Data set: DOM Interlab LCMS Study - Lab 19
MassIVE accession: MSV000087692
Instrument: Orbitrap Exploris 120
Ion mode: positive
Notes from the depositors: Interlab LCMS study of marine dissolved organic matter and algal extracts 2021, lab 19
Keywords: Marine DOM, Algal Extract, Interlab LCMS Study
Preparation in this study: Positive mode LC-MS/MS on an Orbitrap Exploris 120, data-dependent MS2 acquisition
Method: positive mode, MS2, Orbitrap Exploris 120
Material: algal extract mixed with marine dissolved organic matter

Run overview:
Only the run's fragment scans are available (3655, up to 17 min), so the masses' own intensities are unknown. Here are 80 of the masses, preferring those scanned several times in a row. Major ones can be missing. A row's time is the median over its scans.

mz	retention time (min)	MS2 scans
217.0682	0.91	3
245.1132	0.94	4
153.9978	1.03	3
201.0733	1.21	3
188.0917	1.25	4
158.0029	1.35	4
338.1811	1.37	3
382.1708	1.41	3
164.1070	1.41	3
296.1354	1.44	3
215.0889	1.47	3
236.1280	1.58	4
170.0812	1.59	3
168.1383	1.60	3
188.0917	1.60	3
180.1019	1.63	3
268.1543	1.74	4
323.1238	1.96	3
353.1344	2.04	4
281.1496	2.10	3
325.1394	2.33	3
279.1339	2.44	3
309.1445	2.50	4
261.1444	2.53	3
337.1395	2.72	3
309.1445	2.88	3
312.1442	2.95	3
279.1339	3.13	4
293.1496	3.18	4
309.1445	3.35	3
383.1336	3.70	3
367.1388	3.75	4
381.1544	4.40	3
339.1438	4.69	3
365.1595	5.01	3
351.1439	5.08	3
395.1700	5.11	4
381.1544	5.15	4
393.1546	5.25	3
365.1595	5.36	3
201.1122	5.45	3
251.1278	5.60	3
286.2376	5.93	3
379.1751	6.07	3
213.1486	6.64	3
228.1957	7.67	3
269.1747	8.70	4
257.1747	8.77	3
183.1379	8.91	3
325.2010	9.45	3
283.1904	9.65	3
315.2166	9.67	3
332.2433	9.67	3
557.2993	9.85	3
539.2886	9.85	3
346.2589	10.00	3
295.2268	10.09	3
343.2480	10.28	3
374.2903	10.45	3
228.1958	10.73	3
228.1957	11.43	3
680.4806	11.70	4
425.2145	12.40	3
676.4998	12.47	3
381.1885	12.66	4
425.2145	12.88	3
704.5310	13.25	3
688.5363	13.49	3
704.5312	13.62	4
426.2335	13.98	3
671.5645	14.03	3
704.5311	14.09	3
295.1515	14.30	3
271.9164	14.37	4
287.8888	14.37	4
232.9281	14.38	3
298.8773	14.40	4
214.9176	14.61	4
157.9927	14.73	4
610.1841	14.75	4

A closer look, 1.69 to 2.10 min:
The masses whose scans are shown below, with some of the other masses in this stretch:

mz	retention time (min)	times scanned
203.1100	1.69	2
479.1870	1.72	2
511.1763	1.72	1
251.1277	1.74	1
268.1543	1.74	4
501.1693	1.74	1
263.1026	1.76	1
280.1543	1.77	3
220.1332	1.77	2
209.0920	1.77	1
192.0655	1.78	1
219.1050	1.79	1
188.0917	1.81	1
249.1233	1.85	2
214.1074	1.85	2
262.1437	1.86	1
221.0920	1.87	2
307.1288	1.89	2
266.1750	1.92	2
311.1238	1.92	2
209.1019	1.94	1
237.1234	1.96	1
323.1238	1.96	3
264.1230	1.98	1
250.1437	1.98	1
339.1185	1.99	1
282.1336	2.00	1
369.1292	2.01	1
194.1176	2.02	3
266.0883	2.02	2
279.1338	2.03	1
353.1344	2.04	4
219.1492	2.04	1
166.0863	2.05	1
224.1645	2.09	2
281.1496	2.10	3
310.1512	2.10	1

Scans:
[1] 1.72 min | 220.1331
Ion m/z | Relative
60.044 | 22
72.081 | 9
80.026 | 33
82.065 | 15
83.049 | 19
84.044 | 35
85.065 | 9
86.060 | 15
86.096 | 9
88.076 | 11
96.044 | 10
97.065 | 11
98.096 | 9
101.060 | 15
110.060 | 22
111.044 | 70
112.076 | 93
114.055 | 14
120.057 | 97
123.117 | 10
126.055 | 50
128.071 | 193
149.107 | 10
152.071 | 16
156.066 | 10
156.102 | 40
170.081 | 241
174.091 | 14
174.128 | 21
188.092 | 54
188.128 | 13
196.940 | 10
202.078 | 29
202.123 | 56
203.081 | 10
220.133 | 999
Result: Likely formula C13H17NO2 ([M+H]+, ion C13H18NO2+).
Fragment ions: 220.133: C13H18NO2+ (precursor); 202.123: C13H16NO+ (H2O lost); 174.128: C12H16N+ (CH2O2 lost); 174.091: C11H12NO+ (C2H6O lost); 156.102: C8H14NO2+ (C5H4 lost); 152.071: C8H10NO2+ (C5H8 lost); 128.071: C6H10NO2+ (C7H8 lost); 126.055: C6H8NO2+ (C7H10 lost); 123.117: C9H15+ (C4H3NO2 lost); 120.057: C8H8O+•; 114.055: C5H8NO2+; 112.076: C6H10NO+; 111.044: C6H7O2+; 110.060: C6H8NO+; 101.060: C5H9O2+; 97.065: C6H9O+; 96.044: C5H6NO+; 88.076: C4H10NO+; 86.060: C4H8NO+; 84.044: C4H6NO+; 83.049: C5H7O+; 82.065: C5H8N+; 80.026: C5H4O+•; 60.044: C2H6NO+

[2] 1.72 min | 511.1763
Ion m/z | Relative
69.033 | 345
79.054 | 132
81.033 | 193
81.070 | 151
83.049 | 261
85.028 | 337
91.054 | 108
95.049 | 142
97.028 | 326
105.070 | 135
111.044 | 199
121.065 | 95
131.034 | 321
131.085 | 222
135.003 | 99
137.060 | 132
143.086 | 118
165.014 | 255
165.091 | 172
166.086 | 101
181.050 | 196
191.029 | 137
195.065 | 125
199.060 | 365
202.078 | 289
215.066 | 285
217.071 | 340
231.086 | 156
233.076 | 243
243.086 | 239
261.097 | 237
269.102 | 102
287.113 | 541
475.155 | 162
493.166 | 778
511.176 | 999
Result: Precursor loses H2O to 493.166, 2 H2O to 475.155. Low-mass fragments fit 166.086 C9H12NO2+, 165.091 C10H13O2+, 143.086 C11H11+, 137.060 C8H9O2+, 131.085 C10H11+, 131.034 C5H7O4+, 121.065 C8H9O+, 111.044 C6H7O2+, 105.070 C8H9+, 97.028 C5H5O2+, 95.049 C6H7O+, 91.054 C7H7+, 85.028 C4H5O2+, 83.049 C5H7O+, 81.070 C6H9+, 81.033 C5H5O+, 79.054 C6H7+, 69.033 C4H5O+. Candidate ion formulas, none certain: C21H36O10PS+ 0.10.

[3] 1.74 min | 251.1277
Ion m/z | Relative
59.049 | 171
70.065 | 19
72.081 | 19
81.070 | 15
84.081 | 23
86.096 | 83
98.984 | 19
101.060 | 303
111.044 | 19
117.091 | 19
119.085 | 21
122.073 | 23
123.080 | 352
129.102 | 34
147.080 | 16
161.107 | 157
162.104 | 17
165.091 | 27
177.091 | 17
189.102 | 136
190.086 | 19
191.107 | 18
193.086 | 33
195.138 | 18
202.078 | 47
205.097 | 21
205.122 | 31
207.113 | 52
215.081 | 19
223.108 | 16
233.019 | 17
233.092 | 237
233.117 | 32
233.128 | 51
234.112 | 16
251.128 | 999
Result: Low-mass fragments fit 165.091 C10H13O2+, 161.107 C10H13N2+, 129.102 C6H13N2O+, 119.085 C9H11+, 117.091 C6H13O2+, 111.044 C6H7O2+, 101.060 C5H9O2+, 86.096 C5H12N+, 84.081 C5H10N+, 72.081 C4H10N+, 70.065 C4H8N+, 59.049 C3H7O+.

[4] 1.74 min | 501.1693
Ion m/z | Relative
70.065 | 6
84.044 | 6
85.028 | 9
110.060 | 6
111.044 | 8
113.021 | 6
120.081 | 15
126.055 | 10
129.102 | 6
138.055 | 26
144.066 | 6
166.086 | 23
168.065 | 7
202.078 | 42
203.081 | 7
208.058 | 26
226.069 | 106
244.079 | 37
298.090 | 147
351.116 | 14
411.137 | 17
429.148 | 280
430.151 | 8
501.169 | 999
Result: [M+Na]+ of C19H30N2O12, probably (NAG)(anNAM)-None, CC(=O)NC1C(OC2C3COC(O3)C(NC(C)=O)C2OC(C)C(=O)O)OC(CO)C(O)C1O.
Ranked candidates for C19H30N2O12 [M+Na]+: (NAG)(anNAM)-None, CC(=O)NC1C(OC2C3COC(O3)C(NC(C)=O)C2OC(C)C(=O)O)OC(CO)C(O)C1O (76%); not listed (24%)
Fragment ions: 501.169: C19H30N2NaO12+ (precursor); 429.148: C16H26N2NaO10+ (C3H4O2 lost); 411.137: C16H24N2NaO9+ (C3H6O3 lost); 351.116: C14H20N2NaO7+; 298.090: C11H17NNaO7+; 244.079: C8H15NNaO6+; 226.069: C8H13NNaO5+; 208.058: C8H11NNaO4+; 166.086: C9H12NO2+; 138.055: C7H8NO2+; 120.081: C8H10N+

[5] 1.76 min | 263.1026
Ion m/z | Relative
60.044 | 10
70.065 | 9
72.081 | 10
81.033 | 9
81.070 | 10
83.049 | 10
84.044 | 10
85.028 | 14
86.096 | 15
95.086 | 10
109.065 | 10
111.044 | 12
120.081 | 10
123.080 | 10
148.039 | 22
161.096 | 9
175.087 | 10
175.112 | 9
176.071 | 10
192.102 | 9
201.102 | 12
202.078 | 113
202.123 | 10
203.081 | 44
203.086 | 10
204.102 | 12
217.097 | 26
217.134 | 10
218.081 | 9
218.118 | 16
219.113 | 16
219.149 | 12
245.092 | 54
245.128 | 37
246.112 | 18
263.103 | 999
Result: Best ion formula, uncertain: C13H15N2O4+. Another ion of the same compound would help confirm this.
Fragment ions: 263.103: C13H15N2O4+ (precursor); 245.092: C13H13N2O3+ (H2O lost); 219.113: C12H15N2O2+ (CO2 lost); 218.081: C12H12NO3+ (CH3NO lost); 217.097: C12H13N2O2+ (CH2O2 lost); 204.102: C12H14NO2+ (CHNO2 lost); 201.102: C12H13N2O+ (CH2O3 lost); 192.102: C11H14NO2+ (C2HNO2 lost); 176.071: C10H10NO2+ (C3H5NO2 lost); 175.112: C12H15O+ (CN2O3 lost); 175.087: C10H11N2O+ (C3H4O3 lost); 161.096: C11H13O+; 148.039: C8H6NO2+; 120.081: C8H10N+; 111.044: C6H7O2+; 109.065: C7H9O+; 95.086: C7H11+; 85.028: C4H5O2+; 84.044: C4H6NO+; 83.049: C5H7O+; 81.070: C6H9+; 81.033: C5H5O+; 72.081: C4H10N+; 70.065: C4H8N+; 60.044: C2H6NO+

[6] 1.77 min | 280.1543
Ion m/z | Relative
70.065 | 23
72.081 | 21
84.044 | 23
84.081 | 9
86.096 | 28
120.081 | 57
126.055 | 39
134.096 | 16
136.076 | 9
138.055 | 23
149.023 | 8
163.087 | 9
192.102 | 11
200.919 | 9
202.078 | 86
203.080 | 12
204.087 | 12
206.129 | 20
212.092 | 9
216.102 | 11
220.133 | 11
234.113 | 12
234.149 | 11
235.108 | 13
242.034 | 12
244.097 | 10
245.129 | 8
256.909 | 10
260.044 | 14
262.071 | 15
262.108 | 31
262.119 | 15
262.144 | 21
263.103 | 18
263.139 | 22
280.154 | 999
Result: Best ion formula, uncertain: C15H22NO4+.
Fragment ions: 280.154: C15H22NO4+ (precursor); 262.144: C15H20NO3+ (H2O lost); 234.149: C14H20NO2+ (CH2O2 lost); 234.113: C13H16NO3+ (C2H6O lost); 220.133: C13H18NO2+ (C2H4O2 lost); 216.102: C13H14NO2+; 212.092: C10H14NO4+ (C5H8 lost); 192.102: C11H14NO2+ (C4H8O2 lost); 149.023: C8H5O3+; 138.055: C7H8NO2+; 136.076: C8H10NO+; 134.096: C9H12N+; 126.055: C6H8NO2+; 120.081: C8H10N+; 86.096: C5H12N+; 84.081: C5H10N+; 84.044: C4H6NO+; 72.081: C4H10N+; 70.065: C4H8N+

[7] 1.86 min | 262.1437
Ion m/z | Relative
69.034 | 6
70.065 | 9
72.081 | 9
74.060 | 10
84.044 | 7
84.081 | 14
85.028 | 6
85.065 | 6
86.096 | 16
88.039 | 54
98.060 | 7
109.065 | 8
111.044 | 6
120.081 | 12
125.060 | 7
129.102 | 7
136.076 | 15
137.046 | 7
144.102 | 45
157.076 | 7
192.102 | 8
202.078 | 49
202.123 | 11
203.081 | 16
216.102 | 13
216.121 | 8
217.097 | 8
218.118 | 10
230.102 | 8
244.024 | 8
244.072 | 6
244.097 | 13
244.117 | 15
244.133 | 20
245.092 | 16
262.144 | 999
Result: Likely formula C15H19NO3 ([M+H]+, ion C15H20NO3+).
Fragment ions: 262.144: C15H20NO3+ (precursor); 244.133: C15H18NO2+ (H2O lost); 218.118: C13H16NO2+ (C2H4O lost); 216.102: C13H14NO2+ (C2H6O lost); 202.123: C13H16NO+ (C2H4O2 lost); 192.102: C11H14NO2+ (C4H6O lost); 144.102: C7H14NO2+; 136.076: C8H10NO+; 125.060: C7H9O2+; 120.081: C8H10N+; 111.044: C6H7O2+; 109.065: C7H9O+; 98.060: C5H8NO+; 88.039: C3H6NO2+; 86.096: C5H12N+; 85.065: C5H9O+; 85.028: C4H5O2+; 84.081: C5H10N+; 84.044: C4H6NO+; 74.060: C3H8NO+; 72.081: C4H10N+; 70.065: C4H8N+; 69.034: C4H5O+

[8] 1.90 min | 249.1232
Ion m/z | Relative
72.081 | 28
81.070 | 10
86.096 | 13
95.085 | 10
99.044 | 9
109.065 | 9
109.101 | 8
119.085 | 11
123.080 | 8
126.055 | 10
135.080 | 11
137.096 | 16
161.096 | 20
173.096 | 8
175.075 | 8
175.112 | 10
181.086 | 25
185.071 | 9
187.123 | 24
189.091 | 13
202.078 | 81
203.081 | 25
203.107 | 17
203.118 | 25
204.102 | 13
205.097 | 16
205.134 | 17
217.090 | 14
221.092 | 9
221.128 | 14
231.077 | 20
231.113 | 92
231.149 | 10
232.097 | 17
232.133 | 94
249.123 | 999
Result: Best ion formula, uncertain: C13H17N2O3+.
Fragment ions: 249.123: C13H17N2O3+ (precursor); 232.097: C13H14NO3+ (NH3 lost); 231.113: C13H15N2O2+ (H2O lost); 221.128: C12H17N2O2+ (CO lost); 221.092: C11H13N2O3+ (C2H4 lost); 205.134: C12H17N2O+ (CO2 lost); 205.097: C11H13N2O2+ (C2H4O lost); 204.102: C12H14NO2+ (CH3NO lost); 203.118: C12H15N2O+ (CH2O2 lost); 189.091: C12H13O2+ (CH4N2O lost); 187.123: C12H15N2+ (CH2O3 lost); 185.071: C11H9N2O+; 181.086: C10H13O3+ (C3H4N2 lost); 175.112: C12H15O+ (CH2N2O2 lost); 175.075: C11H11O2+ (C2H6N2O lost); 173.096: C12H13O+ (CH4N2O2 lost); 161.096: C11H13O+ (C2H4N2O2 lost); 135.080: C9H11O+; 126.055: C6H8NO2+; 119.085: C9H11+; 109.101: C8H13+; 109.065: C7H9O+; 99.044: C5H7O2+; 95.085: C7H11+; 86.096: C5H12N+; 81.070: C6H9+; 72.081: C4H10N+

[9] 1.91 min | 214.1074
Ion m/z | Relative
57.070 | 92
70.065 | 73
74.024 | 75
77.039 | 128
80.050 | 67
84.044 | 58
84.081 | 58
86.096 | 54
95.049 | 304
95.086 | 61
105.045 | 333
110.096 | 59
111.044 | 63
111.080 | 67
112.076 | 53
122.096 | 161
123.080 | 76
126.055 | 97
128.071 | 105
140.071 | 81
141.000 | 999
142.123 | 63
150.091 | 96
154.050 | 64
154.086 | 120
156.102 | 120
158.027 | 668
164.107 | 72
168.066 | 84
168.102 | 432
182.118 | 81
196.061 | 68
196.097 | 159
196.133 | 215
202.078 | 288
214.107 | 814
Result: Ion formula C10H16NO4+; adduct and structure open.

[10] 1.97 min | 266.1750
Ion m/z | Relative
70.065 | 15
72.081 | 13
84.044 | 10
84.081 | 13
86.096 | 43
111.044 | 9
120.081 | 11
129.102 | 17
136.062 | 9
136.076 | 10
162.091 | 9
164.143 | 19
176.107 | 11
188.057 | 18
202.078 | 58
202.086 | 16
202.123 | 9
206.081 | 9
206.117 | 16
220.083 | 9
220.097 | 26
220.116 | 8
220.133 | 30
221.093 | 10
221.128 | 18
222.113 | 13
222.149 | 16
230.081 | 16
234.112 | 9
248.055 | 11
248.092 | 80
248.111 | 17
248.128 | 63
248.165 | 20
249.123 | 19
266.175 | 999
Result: Best ion formula, uncertain: C15H24NO3+. A better scan would help confirm this.

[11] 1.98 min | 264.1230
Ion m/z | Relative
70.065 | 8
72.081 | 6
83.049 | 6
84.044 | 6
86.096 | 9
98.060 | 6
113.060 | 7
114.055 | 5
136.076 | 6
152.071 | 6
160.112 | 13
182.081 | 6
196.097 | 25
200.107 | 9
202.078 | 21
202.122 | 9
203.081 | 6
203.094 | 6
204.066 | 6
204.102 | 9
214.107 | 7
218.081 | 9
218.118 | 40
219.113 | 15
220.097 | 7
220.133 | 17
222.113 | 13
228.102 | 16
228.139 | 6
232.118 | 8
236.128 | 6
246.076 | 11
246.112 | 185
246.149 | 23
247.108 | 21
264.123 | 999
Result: Likely formula C14H17NO4 ([M+H]+, ion C14H18NO4+).
Fragment ions: 264.123: C14H18NO4+ (precursor); 246.112: C14H16NO3+ (H2O lost); 228.102: C14H14NO2+ (2 H2O lost); 222.113: C12H16NO3+ (C2H2O lost); 220.133: C13H18NO2+ (CO2 lost); 218.118: C13H16NO2+ (CH2O2 lost); 218.081: C12H12NO3+ (C2H6O lost); 204.102: C12H14NO2+ (C2H4O2 lost); 202.122: C13H16NO+ (CH2O3 lost); 200.107: C13H14NO+ (CH2O2 + H2O lost); 196.097: C10H14NO3+ (C4H4O lost); 160.112: C11H14N+; 86.096: C5H12N+; 70.065: C4H8N+

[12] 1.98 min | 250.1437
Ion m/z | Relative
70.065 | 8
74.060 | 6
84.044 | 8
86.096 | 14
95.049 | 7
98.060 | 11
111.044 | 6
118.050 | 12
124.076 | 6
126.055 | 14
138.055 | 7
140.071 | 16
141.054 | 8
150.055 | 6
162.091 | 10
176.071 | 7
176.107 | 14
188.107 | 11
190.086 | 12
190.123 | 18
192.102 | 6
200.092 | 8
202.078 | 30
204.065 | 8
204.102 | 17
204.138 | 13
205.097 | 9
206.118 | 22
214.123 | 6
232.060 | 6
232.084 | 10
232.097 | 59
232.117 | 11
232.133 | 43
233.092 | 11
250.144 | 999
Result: Ion formula C14H20NO3+; adduct and structure open.
Fragment ions: 250.144: C14H20NO3+ (precursor); 232.133: C14H18NO2+ (H2O lost); 214.123: C14H16NO+ (2 H2O lost); 206.118: C12H16NO2+ (C2H4O lost); 204.138: C13H18NO+ (CH2O2 lost); 204.102: C12H14NO2+ (C2H6O lost); 192.102: C11H14NO2+ (C3H6O lost); 190.123: C12H16NO+ (C2H4O2 lost); 190.086: C11H12NO2+ (C3H8O lost); 188.107: C12H14NO+ (C2H6O2 lost); 176.107: C11H14NO+ (C3H6O2 lost); 176.071: C10H10NO2+ (C4H10O lost); 162.091: C10H12NO+ (C4H8O2 lost); 150.055: C8H8NO2+; 141.054: C7H9O3+; 140.071: C7H10NO2+; 138.055: C7H8NO2+; 126.055: C6H8NO2+; 124.076: C7H10NO+; 118.050: C4H8NO3+; 111.044: C6H7O2+; 98.060: C5H8NO+; 95.049: C6H7O+; 86.096: C5H12N+; 84.044: C4H6NO+; 74.060: C3H8NO+; 70.065: C4H8N+

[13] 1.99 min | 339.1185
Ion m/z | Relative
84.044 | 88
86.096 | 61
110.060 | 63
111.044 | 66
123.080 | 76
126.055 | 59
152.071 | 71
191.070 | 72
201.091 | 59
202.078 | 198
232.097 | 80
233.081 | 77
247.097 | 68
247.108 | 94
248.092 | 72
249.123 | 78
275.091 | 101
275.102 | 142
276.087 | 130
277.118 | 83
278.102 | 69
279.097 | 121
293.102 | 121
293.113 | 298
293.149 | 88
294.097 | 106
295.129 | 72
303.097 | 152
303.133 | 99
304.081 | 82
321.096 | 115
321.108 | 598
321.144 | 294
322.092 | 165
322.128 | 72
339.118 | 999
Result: Likely formula C15H18N2O7 ([M+H]+, ion C15H19N2O7+).
Fragment ions: 339.118: C15H19N2O7+ (precursor); 322.092: C15H16NO7+ (NH3 lost); 321.108: C15H17N2O6+ (H2O lost); 304.081: C15H14NO6+ (H2O + NH3 lost); 303.097: C15H15N2O5+ (2 H2O lost); 295.129: C14H19N2O5+ (CO2 lost); 294.097: C14H16NO6+ (CH3NO lost); 293.113: C14H17N2O5+ (CH2O2 lost); 279.097: C13H15N2O5+ (C2H4O2 lost); 278.102: C14H16NO5+ (CH3NO2 lost); 277.118: C14H17N2O4+ (CH2O3 lost); 276.087: C14H14NO5+ (CH5NO2 lost); 275.102: C14H15N2O4+ (CH2O2 + H2O lost); 249.123: C13H17N2O3+ (C2H2O4 lost); 248.092: C13H14NO4+ (C2H5NO3 lost); 247.108: C13H15N2O3+ (C2H4O4 lost); 247.097: C14H15O4+ (CH4N2O3 lost); 233.081: C13H13O4+; 232.097: C13H14NO3+; 201.091: C13H13O2+; 191.070: C11H11O3+; 152.071: C8H10NO2+; 126.055: C6H8NO2+; 111.044: C6H7O2+; 110.060: C6H8NO+; 86.096: C5H12N+; 84.044: C4H6NO+

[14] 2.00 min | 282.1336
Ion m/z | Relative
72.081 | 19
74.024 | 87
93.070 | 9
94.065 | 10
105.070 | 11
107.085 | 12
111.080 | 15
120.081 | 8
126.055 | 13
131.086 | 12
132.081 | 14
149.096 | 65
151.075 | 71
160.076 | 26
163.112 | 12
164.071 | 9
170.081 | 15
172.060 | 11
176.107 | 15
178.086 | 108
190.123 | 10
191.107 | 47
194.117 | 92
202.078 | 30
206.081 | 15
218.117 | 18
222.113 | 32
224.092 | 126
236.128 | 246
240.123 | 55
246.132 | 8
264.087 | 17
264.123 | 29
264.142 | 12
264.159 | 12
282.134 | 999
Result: Likely formula C14H19NO5 ([M+H]+, ion C14H20NO5+). Likely class: Carboxylic acids and derivatives.
Ranked candidates for C14H19NO5 [M+H]+: CC(=O)C=CC=C(C)C1CNC(C(=O)O)C1CC(=O)O (in silico) (22%); not listed (78%)
Fragment ions: 282.134: C14H20NO5+ (precursor); 264.123: C14H18NO4+ (H2O lost); 240.123: C12H18NO4+ (C2H2O lost); 236.128: C13H18NO3+ (CH2O2 lost); 224.092: C11H14NO4+ (C3H6O lost); 222.113: C12H16NO3+ (C2H4O2 lost); 218.117: C13H16NO2+ (CH2O2 + H2O lost); 206.081: C11H12NO3+ (C3H8O2 lost); 194.117: C11H16NO2+ (C3H4O3 lost); 191.107: C12H15O2+ (C2H5NO3 lost); 178.086: C10H12NO2+; 176.107: C11H14NO+; 172.060: C7H10NO4+; 170.081: C8H12NO3+; 163.112: C11H15O+; 160.076: C10H10NO+; 151.075: C9H11O2+; 149.096: C10H13O+; 132.081: C9H10N+; 131.086: C10H11+; 126.055: C6H8NO2+; 111.080: C7H11O+; 107.085: C8H11+; 105.070: C8H9+; 74.024: C2H4NO2+; 72.081: C4H10N+

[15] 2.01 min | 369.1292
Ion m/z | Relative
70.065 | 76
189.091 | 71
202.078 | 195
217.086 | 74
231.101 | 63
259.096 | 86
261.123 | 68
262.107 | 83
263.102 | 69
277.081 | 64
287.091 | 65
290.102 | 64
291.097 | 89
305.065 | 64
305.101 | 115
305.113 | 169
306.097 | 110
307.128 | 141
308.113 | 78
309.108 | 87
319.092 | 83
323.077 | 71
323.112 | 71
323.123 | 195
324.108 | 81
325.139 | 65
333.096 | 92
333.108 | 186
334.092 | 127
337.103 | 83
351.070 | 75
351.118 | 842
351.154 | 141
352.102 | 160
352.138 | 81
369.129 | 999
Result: Ion formula C16H21N2O8+; adduct and structure open.
Fragment ions: 369.129: C16H21N2O8+ (precursor); 352.102: C16H18NO8+ (NH3 lost); 351.118: C16H19N2O7+ (H2O lost); 337.103: C15H17N2O7+ (CH4O lost); 334.092: C16H16NO7+ (H2O + NH3 lost); 333.108: C16H17N2O6+ (2 H2O lost); 325.139: C15H21N2O6+ (CO2 lost); 324.108: C15H18NO7+ (CH3NO lost); 323.123: C15H19N2O6+ (CH2O2 lost); 319.092: C15H15N2O6+; 309.108: C14H17N2O6+ (C2H4O2 lost); 308.113: C15H18NO6+ (CH3NO2 lost); 307.128: C15H19N2O5+ (CH2O3 lost); 306.097: C15H16NO6+ (CH5NO2 lost); 305.113: C15H17N2O5+ (CH2O2 + H2O lost); 305.065: C15H13O7+; 291.097: C14H15N2O5+ (C2H6O3 lost); 290.102: C15H16NO5+ (CH5NO3 lost); 277.081: C13H13N2O5+ (C3H8O3 lost); 263.102: C13H15N2O4+; 262.107: C14H16NO4+; 261.123: C14H17N2O3+; 259.096: C15H15O4+; 231.101: C14H15O3+; 217.086: C13H13O3+; 189.091: C12H13O2+; 70.065: C4H8N+

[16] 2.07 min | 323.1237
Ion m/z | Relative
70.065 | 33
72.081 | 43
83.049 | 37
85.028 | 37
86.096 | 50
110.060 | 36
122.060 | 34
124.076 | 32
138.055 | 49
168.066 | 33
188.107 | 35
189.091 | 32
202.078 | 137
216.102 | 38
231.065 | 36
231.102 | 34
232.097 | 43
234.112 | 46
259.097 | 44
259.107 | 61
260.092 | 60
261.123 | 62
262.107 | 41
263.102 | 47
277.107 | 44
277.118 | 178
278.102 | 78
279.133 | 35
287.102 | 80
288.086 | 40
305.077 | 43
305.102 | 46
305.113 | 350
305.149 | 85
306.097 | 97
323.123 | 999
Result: Ion formula C15H19N2O6+; adduct and structure open.
Fragment ions: 323.123: C15H19N2O6+ (precursor); 306.097: C15H16NO6+ (NH3 lost); 305.113: C15H17N2O5+ (H2O lost); 288.086: C15H14NO5+ (H2O + NH3 lost); 287.102: C15H15N2O4+ (2 H2O lost); 279.133: C14H19N2O4+ (CO2 lost); 278.102: C14H16NO5+ (CH3NO lost); 277.118: C14H17N2O4+ (CH2O2 lost); 263.102: C13H15N2O4+ (C2H4O2 lost); 262.107: C14H16NO4+ (CH3NO2 lost); 261.123: C14H17N2O3+ (CH2O3 lost); 260.092: C14H14NO4+ (CH5NO2 lost); 259.107: C14H15N2O3+ (CH2O2 + H2O lost); 234.112: C13H16NO3+ (C2H3NO3 lost); 232.097: C13H14NO3+ (C2H5NO3 lost); 231.102: C14H15O3+ (CH4N2O3 lost); 231.065: C13H11O4+ (C2H8N2O2 lost); 216.102: C13H14NO2+; 189.091: C12H13O2+; 188.107: C12H14NO+; 168.066: C8H10NO3+; 138.055: C7H8NO2+; 124.076: C7H10NO+; 122.060: C7H8NO+; 110.060: C6H8NO+; 86.096: C5H12N+; 85.028: C4H5O2+; 83.049: C5H7O+; 72.081: C4H10N+; 70.065: C4H8N+

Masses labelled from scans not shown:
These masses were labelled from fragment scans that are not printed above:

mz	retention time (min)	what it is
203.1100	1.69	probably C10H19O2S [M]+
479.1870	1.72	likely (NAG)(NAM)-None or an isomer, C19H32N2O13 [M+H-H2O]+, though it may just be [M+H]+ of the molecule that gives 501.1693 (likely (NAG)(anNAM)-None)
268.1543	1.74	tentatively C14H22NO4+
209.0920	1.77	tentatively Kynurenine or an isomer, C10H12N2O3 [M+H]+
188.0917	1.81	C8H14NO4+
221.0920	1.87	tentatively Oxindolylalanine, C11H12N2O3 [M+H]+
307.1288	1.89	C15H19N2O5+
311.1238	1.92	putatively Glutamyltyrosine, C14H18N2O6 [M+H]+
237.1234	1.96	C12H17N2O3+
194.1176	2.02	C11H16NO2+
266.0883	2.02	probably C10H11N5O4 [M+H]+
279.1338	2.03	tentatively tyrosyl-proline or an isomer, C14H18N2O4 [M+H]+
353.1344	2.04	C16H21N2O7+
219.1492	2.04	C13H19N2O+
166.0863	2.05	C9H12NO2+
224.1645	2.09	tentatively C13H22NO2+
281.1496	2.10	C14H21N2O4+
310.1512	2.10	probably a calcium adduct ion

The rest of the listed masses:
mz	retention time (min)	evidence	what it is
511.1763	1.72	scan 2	unassigned
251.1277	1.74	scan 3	unassigned
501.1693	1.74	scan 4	likely (NAG)(anNAM)-None, C19H30N2O12 [M+Na]+
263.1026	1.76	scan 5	tentatively C13H15N2O4+
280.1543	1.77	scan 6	tentatively C15H22NO4+
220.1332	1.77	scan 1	probably C13H17NO2 [M+H]+
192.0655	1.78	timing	probably [M+H-NH3]+ of the molecule that gives 209.0920 (tentatively Kynurenine or an isomer)
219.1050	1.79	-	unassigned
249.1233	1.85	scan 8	tentatively C13H17N2O3+
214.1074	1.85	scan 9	probably C10H16NO4+
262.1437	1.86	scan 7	probably C15H19NO3 [M+H]+
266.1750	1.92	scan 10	tentatively C15H24NO3+
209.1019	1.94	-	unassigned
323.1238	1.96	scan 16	C15H19N2O6+
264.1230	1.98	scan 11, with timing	probably [M+H-H2O]+ of the molecule that gives 282.1336 (C14H19NO5)
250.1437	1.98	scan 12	C14H20NO3+
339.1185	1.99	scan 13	probably C15H18N2O7 [M+H]+
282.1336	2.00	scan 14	probably C14H19NO5 [M+H]+
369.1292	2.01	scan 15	C16H21N2O8+

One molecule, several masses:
- At 1.77 min, 2 masses probably come from one molecule, tentatively Kynurenine or an isomer (C10H12N2O3): 209.0920 [M+H]+ and 192.0655 [M+H-NH3]+.
- At 2.00 min, 2 masses probably come from one molecule, C14H19NO5: 282.1336 [M+H]+ and 264.1230 [M+H-H2O]+.